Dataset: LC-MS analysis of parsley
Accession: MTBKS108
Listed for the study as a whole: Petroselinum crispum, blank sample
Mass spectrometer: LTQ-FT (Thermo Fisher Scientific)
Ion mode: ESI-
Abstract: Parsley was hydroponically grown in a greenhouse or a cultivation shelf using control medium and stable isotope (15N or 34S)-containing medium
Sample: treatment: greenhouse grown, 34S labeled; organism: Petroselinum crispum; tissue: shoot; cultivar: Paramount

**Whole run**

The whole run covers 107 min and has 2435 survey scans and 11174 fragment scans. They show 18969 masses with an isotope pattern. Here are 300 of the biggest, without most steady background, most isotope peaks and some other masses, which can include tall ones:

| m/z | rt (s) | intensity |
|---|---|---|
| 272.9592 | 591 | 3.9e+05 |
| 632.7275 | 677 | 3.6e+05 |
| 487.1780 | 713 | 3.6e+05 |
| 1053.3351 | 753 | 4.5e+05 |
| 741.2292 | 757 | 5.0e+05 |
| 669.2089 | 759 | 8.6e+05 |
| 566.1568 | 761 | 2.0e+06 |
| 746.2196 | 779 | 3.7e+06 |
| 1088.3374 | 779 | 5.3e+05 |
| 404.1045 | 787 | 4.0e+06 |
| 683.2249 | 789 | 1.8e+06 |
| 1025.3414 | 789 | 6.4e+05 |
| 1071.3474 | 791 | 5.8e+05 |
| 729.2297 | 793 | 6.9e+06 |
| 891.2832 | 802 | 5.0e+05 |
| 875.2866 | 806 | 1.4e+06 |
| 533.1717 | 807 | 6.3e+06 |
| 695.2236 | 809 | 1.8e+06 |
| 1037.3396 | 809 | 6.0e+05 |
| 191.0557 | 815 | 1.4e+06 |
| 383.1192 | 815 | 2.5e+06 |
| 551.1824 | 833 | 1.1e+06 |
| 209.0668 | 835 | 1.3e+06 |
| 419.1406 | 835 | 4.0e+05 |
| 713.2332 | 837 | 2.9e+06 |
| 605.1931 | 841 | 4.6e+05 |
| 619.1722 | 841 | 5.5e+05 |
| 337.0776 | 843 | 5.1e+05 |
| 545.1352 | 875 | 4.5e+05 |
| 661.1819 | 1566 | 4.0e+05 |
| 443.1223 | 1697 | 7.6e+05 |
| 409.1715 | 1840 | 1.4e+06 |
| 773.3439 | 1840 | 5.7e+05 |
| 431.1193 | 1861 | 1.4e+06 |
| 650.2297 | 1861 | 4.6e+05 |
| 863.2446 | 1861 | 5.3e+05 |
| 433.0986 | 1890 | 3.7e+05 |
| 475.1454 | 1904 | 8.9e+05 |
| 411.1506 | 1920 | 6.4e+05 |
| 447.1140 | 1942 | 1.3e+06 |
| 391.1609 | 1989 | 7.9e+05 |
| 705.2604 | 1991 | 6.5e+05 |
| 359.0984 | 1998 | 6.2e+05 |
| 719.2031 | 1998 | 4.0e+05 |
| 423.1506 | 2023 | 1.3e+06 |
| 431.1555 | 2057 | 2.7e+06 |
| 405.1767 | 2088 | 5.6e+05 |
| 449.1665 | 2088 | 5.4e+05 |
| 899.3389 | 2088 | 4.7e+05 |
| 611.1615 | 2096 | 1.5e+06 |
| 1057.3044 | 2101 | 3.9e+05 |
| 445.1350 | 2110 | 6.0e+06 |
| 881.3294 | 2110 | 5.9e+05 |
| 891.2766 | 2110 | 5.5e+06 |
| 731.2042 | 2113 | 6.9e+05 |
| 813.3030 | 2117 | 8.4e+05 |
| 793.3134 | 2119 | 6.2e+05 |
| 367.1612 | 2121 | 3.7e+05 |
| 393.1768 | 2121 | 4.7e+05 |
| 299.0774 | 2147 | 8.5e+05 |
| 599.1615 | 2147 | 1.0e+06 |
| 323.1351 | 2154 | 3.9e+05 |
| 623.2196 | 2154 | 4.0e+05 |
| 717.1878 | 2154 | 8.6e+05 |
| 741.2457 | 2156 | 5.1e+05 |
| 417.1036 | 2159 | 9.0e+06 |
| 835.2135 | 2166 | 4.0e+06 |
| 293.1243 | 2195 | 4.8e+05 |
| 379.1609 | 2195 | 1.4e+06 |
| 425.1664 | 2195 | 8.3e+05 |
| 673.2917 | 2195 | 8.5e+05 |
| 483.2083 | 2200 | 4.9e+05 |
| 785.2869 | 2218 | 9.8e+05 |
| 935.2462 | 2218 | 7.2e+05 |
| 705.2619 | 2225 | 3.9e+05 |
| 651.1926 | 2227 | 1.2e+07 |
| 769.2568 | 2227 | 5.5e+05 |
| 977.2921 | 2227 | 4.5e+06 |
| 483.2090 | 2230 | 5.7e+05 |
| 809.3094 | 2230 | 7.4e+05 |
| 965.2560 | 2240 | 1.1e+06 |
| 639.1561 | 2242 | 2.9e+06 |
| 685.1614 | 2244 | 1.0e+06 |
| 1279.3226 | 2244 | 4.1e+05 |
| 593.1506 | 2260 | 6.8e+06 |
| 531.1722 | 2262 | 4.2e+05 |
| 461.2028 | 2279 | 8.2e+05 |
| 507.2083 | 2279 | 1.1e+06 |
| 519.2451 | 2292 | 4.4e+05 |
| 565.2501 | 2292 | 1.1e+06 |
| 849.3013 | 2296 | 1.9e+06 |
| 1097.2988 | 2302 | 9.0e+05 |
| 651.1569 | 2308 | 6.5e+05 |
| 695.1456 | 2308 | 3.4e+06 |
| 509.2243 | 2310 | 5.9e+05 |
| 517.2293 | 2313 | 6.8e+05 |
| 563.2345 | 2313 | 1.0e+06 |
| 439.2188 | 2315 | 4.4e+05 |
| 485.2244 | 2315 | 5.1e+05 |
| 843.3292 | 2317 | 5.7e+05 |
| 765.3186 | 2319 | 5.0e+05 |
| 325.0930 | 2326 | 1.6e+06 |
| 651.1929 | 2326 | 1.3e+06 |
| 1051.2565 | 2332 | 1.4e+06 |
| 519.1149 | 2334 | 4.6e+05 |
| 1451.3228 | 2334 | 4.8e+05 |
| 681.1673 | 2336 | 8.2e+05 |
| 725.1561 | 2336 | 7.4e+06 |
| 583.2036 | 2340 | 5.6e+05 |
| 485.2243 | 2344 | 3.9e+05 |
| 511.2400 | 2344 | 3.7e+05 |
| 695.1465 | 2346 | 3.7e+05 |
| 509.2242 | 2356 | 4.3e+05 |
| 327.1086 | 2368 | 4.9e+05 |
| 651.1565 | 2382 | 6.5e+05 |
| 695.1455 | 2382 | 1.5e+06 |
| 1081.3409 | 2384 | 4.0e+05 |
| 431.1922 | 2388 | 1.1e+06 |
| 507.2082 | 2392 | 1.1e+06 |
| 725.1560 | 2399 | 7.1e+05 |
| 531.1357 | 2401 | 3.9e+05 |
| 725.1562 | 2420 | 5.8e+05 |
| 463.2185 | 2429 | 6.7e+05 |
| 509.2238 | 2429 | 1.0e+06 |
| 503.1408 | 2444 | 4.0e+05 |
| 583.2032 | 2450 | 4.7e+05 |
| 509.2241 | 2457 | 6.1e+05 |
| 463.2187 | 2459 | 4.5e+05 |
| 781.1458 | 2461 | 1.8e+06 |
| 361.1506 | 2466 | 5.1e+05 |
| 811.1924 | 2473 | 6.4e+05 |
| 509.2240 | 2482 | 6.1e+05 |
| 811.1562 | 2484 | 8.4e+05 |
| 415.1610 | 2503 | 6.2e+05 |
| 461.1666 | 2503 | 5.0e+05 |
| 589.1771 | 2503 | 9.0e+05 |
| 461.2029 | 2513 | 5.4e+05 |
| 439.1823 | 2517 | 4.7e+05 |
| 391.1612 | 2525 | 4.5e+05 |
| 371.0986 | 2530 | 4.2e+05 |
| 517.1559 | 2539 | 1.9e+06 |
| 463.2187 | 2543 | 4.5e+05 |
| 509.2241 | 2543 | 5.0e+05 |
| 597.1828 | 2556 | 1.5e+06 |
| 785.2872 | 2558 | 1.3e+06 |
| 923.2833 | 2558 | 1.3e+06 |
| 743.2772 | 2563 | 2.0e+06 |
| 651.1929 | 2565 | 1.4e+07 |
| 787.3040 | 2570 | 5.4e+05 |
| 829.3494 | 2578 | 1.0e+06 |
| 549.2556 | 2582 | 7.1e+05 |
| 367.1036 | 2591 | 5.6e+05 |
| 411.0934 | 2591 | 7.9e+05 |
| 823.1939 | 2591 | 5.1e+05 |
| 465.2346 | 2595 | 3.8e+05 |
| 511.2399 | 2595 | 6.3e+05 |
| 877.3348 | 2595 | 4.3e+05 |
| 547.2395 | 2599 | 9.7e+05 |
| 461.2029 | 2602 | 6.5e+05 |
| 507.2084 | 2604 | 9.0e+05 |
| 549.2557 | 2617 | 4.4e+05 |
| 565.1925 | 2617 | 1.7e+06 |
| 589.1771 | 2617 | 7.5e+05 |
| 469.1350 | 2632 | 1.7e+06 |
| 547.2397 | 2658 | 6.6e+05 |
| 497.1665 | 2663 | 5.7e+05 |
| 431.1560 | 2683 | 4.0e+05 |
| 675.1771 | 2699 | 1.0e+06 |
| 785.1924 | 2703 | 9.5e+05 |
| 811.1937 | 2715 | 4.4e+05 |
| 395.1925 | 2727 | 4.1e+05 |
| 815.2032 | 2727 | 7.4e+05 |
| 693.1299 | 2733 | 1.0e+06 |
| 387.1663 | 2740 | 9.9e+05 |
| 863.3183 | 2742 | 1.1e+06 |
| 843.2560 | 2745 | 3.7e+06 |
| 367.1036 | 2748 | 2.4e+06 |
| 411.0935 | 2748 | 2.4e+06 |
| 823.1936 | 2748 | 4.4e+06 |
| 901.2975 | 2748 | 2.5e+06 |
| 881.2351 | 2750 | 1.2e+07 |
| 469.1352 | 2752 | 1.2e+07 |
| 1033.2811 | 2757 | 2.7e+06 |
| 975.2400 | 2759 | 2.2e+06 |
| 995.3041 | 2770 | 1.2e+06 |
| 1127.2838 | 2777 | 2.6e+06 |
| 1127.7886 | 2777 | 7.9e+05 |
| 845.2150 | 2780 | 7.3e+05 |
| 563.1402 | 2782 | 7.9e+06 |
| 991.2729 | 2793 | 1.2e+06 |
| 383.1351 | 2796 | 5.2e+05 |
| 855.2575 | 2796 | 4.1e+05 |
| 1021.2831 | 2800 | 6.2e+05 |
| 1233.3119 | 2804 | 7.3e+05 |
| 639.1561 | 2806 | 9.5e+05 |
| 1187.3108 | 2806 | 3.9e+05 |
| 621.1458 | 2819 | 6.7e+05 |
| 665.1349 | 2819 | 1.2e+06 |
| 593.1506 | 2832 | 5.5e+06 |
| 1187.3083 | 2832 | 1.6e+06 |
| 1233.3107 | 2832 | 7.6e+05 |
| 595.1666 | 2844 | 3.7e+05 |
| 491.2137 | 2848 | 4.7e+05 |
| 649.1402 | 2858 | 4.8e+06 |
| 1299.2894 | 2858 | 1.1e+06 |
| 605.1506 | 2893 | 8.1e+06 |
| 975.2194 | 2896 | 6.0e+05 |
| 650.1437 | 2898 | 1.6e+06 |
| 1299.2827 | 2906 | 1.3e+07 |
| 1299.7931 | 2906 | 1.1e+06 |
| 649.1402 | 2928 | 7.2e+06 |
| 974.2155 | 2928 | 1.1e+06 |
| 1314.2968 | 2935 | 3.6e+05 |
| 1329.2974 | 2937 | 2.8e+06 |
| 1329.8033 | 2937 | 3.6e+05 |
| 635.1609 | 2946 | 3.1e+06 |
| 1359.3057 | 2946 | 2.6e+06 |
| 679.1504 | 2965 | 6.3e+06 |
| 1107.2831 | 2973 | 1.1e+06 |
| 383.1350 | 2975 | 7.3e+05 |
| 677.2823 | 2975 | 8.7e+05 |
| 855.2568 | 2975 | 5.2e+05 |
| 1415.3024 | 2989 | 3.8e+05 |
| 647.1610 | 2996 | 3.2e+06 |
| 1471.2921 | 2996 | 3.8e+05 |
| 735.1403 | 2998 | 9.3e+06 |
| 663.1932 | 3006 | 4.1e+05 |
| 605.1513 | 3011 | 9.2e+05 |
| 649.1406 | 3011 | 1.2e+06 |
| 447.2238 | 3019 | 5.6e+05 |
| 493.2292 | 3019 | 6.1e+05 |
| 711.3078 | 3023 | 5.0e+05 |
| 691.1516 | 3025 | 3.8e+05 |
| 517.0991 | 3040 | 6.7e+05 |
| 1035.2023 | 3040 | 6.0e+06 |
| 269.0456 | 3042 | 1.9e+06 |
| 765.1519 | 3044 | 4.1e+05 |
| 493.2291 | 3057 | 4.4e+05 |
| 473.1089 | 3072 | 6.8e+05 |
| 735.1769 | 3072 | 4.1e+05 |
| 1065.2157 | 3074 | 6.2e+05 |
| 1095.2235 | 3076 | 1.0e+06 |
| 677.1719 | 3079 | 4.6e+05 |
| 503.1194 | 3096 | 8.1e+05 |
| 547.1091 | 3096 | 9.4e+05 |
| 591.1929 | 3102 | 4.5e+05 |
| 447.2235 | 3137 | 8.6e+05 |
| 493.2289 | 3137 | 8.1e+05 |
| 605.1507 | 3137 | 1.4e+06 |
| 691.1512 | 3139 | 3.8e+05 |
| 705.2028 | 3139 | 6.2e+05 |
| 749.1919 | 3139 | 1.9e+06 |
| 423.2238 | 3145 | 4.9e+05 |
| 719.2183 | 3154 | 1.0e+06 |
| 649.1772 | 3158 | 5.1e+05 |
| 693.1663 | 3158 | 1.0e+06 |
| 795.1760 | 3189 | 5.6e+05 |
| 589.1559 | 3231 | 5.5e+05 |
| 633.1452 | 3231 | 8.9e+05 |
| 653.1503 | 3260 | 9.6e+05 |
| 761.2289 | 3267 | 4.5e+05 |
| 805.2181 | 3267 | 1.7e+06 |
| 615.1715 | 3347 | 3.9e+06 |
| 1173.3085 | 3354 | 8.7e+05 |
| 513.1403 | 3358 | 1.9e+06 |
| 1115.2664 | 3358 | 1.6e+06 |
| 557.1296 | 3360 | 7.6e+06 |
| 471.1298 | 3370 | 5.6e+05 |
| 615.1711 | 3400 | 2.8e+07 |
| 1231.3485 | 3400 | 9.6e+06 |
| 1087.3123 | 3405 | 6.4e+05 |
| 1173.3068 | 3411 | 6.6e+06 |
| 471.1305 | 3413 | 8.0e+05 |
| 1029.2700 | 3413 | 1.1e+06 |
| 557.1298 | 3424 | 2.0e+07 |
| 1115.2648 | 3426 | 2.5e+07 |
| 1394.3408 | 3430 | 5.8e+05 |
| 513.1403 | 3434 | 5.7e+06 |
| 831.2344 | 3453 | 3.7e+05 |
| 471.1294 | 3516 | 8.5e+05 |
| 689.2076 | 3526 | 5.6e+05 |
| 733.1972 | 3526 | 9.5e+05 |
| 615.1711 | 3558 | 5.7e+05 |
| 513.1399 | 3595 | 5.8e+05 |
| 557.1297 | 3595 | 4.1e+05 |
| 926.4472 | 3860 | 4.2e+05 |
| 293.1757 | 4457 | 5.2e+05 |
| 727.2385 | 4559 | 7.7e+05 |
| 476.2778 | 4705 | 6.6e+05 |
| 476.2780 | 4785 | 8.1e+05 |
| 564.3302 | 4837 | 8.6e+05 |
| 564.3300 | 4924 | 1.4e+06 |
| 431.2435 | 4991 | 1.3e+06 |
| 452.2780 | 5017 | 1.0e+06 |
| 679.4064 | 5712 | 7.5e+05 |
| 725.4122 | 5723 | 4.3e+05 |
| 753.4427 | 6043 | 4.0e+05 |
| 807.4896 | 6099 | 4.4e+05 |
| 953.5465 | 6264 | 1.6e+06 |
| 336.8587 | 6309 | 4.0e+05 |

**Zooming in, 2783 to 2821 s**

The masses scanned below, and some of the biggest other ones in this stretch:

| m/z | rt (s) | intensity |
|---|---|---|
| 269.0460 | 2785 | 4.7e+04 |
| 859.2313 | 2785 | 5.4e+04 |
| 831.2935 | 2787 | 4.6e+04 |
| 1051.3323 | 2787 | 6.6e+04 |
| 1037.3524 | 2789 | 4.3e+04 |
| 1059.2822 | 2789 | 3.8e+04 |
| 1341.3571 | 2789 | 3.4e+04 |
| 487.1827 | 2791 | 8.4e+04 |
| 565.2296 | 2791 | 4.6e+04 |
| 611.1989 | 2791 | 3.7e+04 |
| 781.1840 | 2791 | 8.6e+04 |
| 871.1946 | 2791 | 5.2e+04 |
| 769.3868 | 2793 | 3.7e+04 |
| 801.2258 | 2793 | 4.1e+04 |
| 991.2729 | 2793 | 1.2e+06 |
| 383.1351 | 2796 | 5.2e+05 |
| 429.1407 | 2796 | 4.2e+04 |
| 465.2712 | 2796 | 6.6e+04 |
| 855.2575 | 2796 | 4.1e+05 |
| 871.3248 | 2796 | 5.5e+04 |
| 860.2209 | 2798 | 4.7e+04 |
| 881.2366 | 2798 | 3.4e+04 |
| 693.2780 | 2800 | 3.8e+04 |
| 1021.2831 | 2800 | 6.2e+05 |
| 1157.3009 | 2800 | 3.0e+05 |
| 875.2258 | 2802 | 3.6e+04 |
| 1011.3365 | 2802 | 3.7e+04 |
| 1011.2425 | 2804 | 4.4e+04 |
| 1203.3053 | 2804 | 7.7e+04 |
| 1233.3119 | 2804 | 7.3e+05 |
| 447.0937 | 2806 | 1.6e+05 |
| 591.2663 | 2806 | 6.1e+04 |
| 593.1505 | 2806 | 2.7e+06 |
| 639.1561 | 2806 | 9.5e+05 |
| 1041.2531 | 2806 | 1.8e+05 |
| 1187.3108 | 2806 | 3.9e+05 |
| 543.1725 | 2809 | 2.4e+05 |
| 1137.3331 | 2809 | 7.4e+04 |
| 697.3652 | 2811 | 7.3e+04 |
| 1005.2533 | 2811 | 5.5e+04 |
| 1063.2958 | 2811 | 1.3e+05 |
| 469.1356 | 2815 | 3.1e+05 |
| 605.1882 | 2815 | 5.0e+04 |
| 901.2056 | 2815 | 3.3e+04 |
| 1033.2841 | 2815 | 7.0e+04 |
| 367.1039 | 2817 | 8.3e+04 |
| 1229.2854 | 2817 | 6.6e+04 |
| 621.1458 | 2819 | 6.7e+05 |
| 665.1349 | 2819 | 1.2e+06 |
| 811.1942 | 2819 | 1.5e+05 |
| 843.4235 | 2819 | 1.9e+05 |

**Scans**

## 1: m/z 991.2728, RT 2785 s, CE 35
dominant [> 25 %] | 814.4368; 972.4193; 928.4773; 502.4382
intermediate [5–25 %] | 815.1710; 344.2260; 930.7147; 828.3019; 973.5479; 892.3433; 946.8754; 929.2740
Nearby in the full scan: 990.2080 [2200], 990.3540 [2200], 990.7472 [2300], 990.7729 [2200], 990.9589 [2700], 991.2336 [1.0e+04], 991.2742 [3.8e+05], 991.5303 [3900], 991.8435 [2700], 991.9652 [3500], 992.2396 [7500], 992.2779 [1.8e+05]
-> Ion formula probably C45H51O25-. This scan alone may not settle the call. Much of the strong signal is not assigned to this ion.

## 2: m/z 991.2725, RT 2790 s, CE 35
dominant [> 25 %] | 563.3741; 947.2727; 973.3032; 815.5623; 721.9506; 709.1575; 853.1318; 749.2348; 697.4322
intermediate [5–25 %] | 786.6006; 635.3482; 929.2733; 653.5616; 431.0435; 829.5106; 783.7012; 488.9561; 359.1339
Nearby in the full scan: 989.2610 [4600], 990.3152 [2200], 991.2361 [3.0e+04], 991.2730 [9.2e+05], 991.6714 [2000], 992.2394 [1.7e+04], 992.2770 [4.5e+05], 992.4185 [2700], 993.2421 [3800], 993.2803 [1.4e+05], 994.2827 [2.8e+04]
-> Ion formula probably C45H51O25-. This scan alone may not settle the call. Much of the strong signal is not assigned to this ion.

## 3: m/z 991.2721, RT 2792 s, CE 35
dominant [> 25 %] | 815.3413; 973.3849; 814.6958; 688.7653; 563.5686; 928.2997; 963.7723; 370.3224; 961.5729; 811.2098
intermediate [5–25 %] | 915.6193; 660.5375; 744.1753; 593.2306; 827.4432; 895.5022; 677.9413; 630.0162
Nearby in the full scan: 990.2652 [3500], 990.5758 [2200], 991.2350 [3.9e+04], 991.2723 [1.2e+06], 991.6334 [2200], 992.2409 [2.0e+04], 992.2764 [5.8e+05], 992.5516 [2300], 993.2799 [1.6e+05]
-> Ion formula probably C45H51O25-. Much of the strong signal is not assigned to this ion.

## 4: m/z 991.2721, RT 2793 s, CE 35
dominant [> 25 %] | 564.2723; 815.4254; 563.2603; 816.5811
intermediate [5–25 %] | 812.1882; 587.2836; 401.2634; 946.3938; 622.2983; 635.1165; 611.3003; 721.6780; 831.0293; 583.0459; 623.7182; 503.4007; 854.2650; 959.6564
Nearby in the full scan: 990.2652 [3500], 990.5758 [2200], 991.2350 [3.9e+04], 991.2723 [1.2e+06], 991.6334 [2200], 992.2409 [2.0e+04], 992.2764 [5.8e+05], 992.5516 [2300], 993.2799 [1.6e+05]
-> Ion formula probably C45H51O25-. This scan alone may not settle the call.

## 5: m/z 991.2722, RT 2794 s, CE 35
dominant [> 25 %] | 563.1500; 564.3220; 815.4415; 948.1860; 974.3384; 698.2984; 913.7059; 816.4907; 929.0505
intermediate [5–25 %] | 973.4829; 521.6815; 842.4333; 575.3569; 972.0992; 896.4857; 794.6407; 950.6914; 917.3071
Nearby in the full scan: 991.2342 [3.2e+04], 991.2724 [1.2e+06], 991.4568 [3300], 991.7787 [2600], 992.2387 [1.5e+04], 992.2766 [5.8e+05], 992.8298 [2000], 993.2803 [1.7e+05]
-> Ion formula probably C45H51O25-. Much of the strong signal is not assigned to this ion.

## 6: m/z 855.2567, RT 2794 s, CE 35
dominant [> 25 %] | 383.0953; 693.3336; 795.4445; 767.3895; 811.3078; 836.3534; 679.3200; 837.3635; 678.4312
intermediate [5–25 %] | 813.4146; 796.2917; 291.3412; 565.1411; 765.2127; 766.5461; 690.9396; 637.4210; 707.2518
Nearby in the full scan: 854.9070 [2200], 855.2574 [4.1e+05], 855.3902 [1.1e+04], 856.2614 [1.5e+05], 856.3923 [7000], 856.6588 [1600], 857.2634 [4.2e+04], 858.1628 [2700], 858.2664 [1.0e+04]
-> Ion formula probably C38H47O22-. This scan alone may not settle the call. Much of the strong signal is not assigned to this ion.

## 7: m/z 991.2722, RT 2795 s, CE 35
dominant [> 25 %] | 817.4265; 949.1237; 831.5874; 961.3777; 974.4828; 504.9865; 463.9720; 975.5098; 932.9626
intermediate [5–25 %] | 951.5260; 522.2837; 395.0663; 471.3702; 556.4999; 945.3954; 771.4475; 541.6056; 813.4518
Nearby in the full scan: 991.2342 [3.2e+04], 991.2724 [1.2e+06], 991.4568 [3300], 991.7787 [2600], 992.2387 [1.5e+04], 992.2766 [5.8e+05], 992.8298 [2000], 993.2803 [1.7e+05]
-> Ion formula probably C45H51O25-. Much of the strong signal is not assigned to this ion.

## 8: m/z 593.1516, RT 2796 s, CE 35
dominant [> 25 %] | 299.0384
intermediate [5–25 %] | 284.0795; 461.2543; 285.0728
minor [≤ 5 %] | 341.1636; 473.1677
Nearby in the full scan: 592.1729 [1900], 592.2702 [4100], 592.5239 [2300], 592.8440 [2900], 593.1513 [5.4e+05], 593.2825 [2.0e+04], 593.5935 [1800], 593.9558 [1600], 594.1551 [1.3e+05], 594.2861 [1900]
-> Ion formula probably C27H29O15-. This scan alone may not settle the call.

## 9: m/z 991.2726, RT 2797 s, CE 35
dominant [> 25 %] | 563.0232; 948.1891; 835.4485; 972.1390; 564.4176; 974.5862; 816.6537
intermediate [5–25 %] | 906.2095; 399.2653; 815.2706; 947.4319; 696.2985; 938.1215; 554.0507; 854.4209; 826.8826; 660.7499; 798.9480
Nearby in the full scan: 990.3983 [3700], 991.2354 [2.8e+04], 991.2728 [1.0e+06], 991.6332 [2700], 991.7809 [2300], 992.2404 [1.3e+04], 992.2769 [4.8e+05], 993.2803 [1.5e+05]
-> Ion C45H51O25-, likely [M+CH3COO]- of C43H48O23; structure open. Much of the strong signal is not assigned to this ion.

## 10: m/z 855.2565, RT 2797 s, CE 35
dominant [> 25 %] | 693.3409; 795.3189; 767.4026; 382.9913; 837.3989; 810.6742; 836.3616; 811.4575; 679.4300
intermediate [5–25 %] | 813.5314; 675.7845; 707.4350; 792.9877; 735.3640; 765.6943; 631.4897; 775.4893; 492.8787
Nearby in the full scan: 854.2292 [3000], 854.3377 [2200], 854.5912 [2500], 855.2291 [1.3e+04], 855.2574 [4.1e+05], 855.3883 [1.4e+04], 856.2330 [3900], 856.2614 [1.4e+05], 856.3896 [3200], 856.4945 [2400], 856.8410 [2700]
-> Ion formula probably C38H47O22-. This scan alone may not settle the call. Much of the strong signal is not assigned to this ion.

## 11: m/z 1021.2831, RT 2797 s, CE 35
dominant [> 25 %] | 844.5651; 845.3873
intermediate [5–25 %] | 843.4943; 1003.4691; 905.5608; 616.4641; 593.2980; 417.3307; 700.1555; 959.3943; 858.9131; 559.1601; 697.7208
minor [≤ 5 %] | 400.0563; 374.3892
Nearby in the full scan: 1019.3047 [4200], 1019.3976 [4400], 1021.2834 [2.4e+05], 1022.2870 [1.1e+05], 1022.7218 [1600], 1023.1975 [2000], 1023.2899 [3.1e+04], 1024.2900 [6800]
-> Ion formula probably C46H53O26-. Much of the strong signal is not assigned to this ion.

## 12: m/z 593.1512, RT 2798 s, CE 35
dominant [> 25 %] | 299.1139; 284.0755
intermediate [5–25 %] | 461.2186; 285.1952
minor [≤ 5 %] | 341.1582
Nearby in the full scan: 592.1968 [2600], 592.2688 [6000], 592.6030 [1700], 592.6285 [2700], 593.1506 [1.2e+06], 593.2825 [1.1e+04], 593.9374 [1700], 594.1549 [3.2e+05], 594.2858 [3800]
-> Ion formula probably C27H29O15-.
Possible structures for C27H30O15 [M-H]- (probability): 0.20 kaempferol-3-O-rutinoside, CC1OC(OCC2OC(Oc3c(-c4ccc(O)cc4)oc4cc(O)cc(O)c4c3=O)C(O)C(O)C2O)C(O)C(O)C1O; 0.80 not listed
Assigned peaks: m/z 299.1139 C14H19O7-

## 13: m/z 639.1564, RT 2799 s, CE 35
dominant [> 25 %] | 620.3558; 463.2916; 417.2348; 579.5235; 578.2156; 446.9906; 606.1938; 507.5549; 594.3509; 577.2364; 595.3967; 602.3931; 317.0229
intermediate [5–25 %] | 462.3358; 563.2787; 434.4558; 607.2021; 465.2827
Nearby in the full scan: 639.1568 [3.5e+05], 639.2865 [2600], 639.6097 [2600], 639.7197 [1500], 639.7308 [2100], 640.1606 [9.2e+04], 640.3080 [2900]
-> Ion formula probably C28H31O17-. Much of the strong signal is not assigned to this ion.

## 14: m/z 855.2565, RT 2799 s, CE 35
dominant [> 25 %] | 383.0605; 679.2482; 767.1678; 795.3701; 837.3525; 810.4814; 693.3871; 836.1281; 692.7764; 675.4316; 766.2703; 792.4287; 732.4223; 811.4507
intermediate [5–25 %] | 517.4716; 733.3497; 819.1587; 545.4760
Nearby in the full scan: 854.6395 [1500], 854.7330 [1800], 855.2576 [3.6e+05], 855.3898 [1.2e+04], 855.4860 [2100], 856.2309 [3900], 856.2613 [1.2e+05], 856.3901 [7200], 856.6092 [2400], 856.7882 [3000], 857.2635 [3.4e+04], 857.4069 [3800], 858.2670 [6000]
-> Ion formula probably C38H47O22-. Much of the strong signal is not assigned to this ion.

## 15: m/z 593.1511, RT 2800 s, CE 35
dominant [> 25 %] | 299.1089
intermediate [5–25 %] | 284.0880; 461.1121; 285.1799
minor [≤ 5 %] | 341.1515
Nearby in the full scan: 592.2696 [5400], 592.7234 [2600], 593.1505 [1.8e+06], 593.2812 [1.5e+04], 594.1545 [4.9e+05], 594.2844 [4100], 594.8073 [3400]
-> Ion formula probably C27H29O15-. This scan alone may not settle the call.
Possible structures for C26H28O13 [M+HCOO]- (probability): 0.12 COc1ccc2c(c1OC)OC1c3ccc(OC4OC(COC(=O)CC(=O)O)C(O)C(O)C4O)cc3OCC21; 0.88 not listed
Assigned peaks: m/z 299.1089 C21H15O2-

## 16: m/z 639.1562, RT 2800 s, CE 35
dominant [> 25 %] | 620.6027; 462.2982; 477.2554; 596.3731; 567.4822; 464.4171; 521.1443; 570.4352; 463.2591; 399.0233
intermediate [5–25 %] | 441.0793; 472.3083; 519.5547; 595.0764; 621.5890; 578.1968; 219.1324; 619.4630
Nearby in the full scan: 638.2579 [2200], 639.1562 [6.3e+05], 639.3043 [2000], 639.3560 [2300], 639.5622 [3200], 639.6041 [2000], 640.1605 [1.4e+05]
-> Ion formula probably C28H31O17-. Much of the strong signal is not assigned to this ion.

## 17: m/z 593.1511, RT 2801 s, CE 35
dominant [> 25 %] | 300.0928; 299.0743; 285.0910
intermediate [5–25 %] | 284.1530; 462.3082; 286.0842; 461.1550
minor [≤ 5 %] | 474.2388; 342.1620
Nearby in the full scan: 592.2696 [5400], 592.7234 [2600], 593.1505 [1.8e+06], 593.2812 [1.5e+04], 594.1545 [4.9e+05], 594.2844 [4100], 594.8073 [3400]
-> Ion formula probably C27H29O15-. This scan alone may not settle the call.

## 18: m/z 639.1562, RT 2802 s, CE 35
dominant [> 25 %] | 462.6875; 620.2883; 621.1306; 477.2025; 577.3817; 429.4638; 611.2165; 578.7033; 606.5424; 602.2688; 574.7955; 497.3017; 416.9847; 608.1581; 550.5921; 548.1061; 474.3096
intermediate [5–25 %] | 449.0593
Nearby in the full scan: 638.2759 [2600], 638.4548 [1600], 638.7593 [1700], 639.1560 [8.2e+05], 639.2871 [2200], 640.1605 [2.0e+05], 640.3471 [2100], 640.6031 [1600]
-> Ion formula probably C28H31O17-. This scan alone may not settle the call. Much of the strong signal is not assigned to this ion.

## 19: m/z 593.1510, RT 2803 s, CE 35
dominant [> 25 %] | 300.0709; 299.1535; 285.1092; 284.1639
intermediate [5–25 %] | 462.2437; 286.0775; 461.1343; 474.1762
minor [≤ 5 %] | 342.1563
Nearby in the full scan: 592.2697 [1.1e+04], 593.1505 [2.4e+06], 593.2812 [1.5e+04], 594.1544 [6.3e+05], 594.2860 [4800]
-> Ion formula probably C27H29O15-. This scan alone may not settle the call. Much of the strong signal is not assigned to this ion.

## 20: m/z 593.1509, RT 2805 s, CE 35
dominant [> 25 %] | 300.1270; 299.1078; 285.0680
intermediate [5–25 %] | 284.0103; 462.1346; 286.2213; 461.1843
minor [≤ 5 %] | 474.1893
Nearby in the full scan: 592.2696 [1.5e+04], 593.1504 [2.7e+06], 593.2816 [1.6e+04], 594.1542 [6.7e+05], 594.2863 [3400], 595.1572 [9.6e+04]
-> Ion formula C27H29O15-; adduct and structure open. This scan alone may not settle the call. Much of the strong signal is not assigned to this ion.

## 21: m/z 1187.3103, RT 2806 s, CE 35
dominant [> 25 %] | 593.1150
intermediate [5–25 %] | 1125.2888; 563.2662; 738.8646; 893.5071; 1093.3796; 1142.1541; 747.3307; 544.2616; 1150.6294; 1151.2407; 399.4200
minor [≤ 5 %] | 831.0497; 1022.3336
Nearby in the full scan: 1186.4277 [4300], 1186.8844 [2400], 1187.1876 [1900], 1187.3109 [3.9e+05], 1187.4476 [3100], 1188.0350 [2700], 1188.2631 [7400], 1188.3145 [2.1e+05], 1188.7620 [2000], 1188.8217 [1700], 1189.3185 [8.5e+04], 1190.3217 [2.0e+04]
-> Ion formula probably C54H59O30-. This ion alone may not settle the call. Much of the strong signal is not assigned to this ion.

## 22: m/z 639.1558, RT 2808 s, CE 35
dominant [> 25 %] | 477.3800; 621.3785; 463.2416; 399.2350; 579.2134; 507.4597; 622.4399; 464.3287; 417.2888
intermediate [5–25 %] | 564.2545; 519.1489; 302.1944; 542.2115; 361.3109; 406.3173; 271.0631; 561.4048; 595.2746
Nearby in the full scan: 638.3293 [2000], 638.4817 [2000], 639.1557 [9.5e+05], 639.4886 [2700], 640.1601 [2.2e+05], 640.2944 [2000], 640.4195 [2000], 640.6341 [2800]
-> Ion formula probably C28H31O17-. Much of the strong signal is not assigned to this ion.

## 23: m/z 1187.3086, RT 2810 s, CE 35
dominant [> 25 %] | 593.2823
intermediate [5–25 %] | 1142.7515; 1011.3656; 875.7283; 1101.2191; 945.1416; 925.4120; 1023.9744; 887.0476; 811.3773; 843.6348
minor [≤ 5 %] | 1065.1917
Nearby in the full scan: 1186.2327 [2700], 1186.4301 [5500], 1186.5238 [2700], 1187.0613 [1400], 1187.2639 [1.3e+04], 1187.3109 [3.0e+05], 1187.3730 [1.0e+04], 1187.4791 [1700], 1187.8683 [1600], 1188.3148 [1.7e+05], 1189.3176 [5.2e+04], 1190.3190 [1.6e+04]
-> Ion formula probably C54H59O30-. This ion alone may not settle the call. Much of the strong signal is not assigned to this ion.

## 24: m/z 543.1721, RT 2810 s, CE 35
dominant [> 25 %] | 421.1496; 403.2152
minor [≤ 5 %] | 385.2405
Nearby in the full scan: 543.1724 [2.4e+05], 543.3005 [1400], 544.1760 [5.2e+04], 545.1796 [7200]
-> Ion formula probably C24H31O14-.
Assigned peaks: m/z 421.1496 C21H25O9-

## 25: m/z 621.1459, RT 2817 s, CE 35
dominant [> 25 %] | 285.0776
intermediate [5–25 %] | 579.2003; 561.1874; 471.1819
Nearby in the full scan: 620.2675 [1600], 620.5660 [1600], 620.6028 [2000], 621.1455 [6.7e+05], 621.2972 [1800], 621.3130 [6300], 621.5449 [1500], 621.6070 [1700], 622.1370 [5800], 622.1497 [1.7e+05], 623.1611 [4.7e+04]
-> Ion C28H29O16-, likely [M-H]- of C28H30O16; structure open. This scan alone may not settle the call.
Assigned peaks: m/z 285.0776 C16H13O5-

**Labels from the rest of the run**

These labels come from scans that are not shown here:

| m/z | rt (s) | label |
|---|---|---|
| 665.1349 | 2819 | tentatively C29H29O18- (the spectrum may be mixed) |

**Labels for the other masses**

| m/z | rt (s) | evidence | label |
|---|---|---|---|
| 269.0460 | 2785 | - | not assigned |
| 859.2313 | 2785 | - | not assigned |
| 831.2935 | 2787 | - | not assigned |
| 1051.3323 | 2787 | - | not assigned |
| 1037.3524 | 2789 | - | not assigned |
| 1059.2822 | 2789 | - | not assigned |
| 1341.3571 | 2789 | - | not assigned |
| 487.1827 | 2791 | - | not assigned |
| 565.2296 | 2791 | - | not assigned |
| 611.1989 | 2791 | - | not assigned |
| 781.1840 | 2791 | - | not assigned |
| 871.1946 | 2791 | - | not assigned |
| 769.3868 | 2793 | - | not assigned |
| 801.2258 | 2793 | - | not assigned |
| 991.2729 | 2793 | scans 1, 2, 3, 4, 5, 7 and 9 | probably C43H48O23 [M+CH3COO]- (the spectrum may be mixed) |
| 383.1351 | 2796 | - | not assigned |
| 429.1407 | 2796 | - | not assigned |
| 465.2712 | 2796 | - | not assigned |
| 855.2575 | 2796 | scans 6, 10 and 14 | tentatively C38H47O22- (the spectrum may be mixed) |
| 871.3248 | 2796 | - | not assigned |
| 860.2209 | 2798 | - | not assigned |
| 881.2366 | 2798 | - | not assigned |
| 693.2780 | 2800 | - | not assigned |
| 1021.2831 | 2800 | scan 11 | tentatively C46H53O26- (the spectrum may be mixed) |
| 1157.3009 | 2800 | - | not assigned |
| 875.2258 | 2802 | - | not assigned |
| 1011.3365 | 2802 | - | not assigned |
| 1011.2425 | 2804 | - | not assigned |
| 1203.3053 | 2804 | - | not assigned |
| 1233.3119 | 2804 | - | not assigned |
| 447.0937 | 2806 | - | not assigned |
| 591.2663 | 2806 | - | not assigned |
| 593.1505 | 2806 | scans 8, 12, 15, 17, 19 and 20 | tentatively C27H29O15- |
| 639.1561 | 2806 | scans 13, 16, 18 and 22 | tentatively C28H31O17- (the spectrum may be mixed) |
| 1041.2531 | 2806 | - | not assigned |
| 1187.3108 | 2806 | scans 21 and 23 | tentatively C54H59O30- (the spectrum may be mixed) |
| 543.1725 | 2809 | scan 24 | tentatively C24H31O14- |
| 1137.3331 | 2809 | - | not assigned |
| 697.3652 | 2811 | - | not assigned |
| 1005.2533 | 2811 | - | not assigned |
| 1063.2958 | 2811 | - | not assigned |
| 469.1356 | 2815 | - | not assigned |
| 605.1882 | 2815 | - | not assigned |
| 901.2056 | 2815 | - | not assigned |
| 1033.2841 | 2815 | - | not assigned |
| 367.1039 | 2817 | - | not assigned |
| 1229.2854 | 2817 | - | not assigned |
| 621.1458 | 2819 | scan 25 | probably C28H30O16 [M-H]- |
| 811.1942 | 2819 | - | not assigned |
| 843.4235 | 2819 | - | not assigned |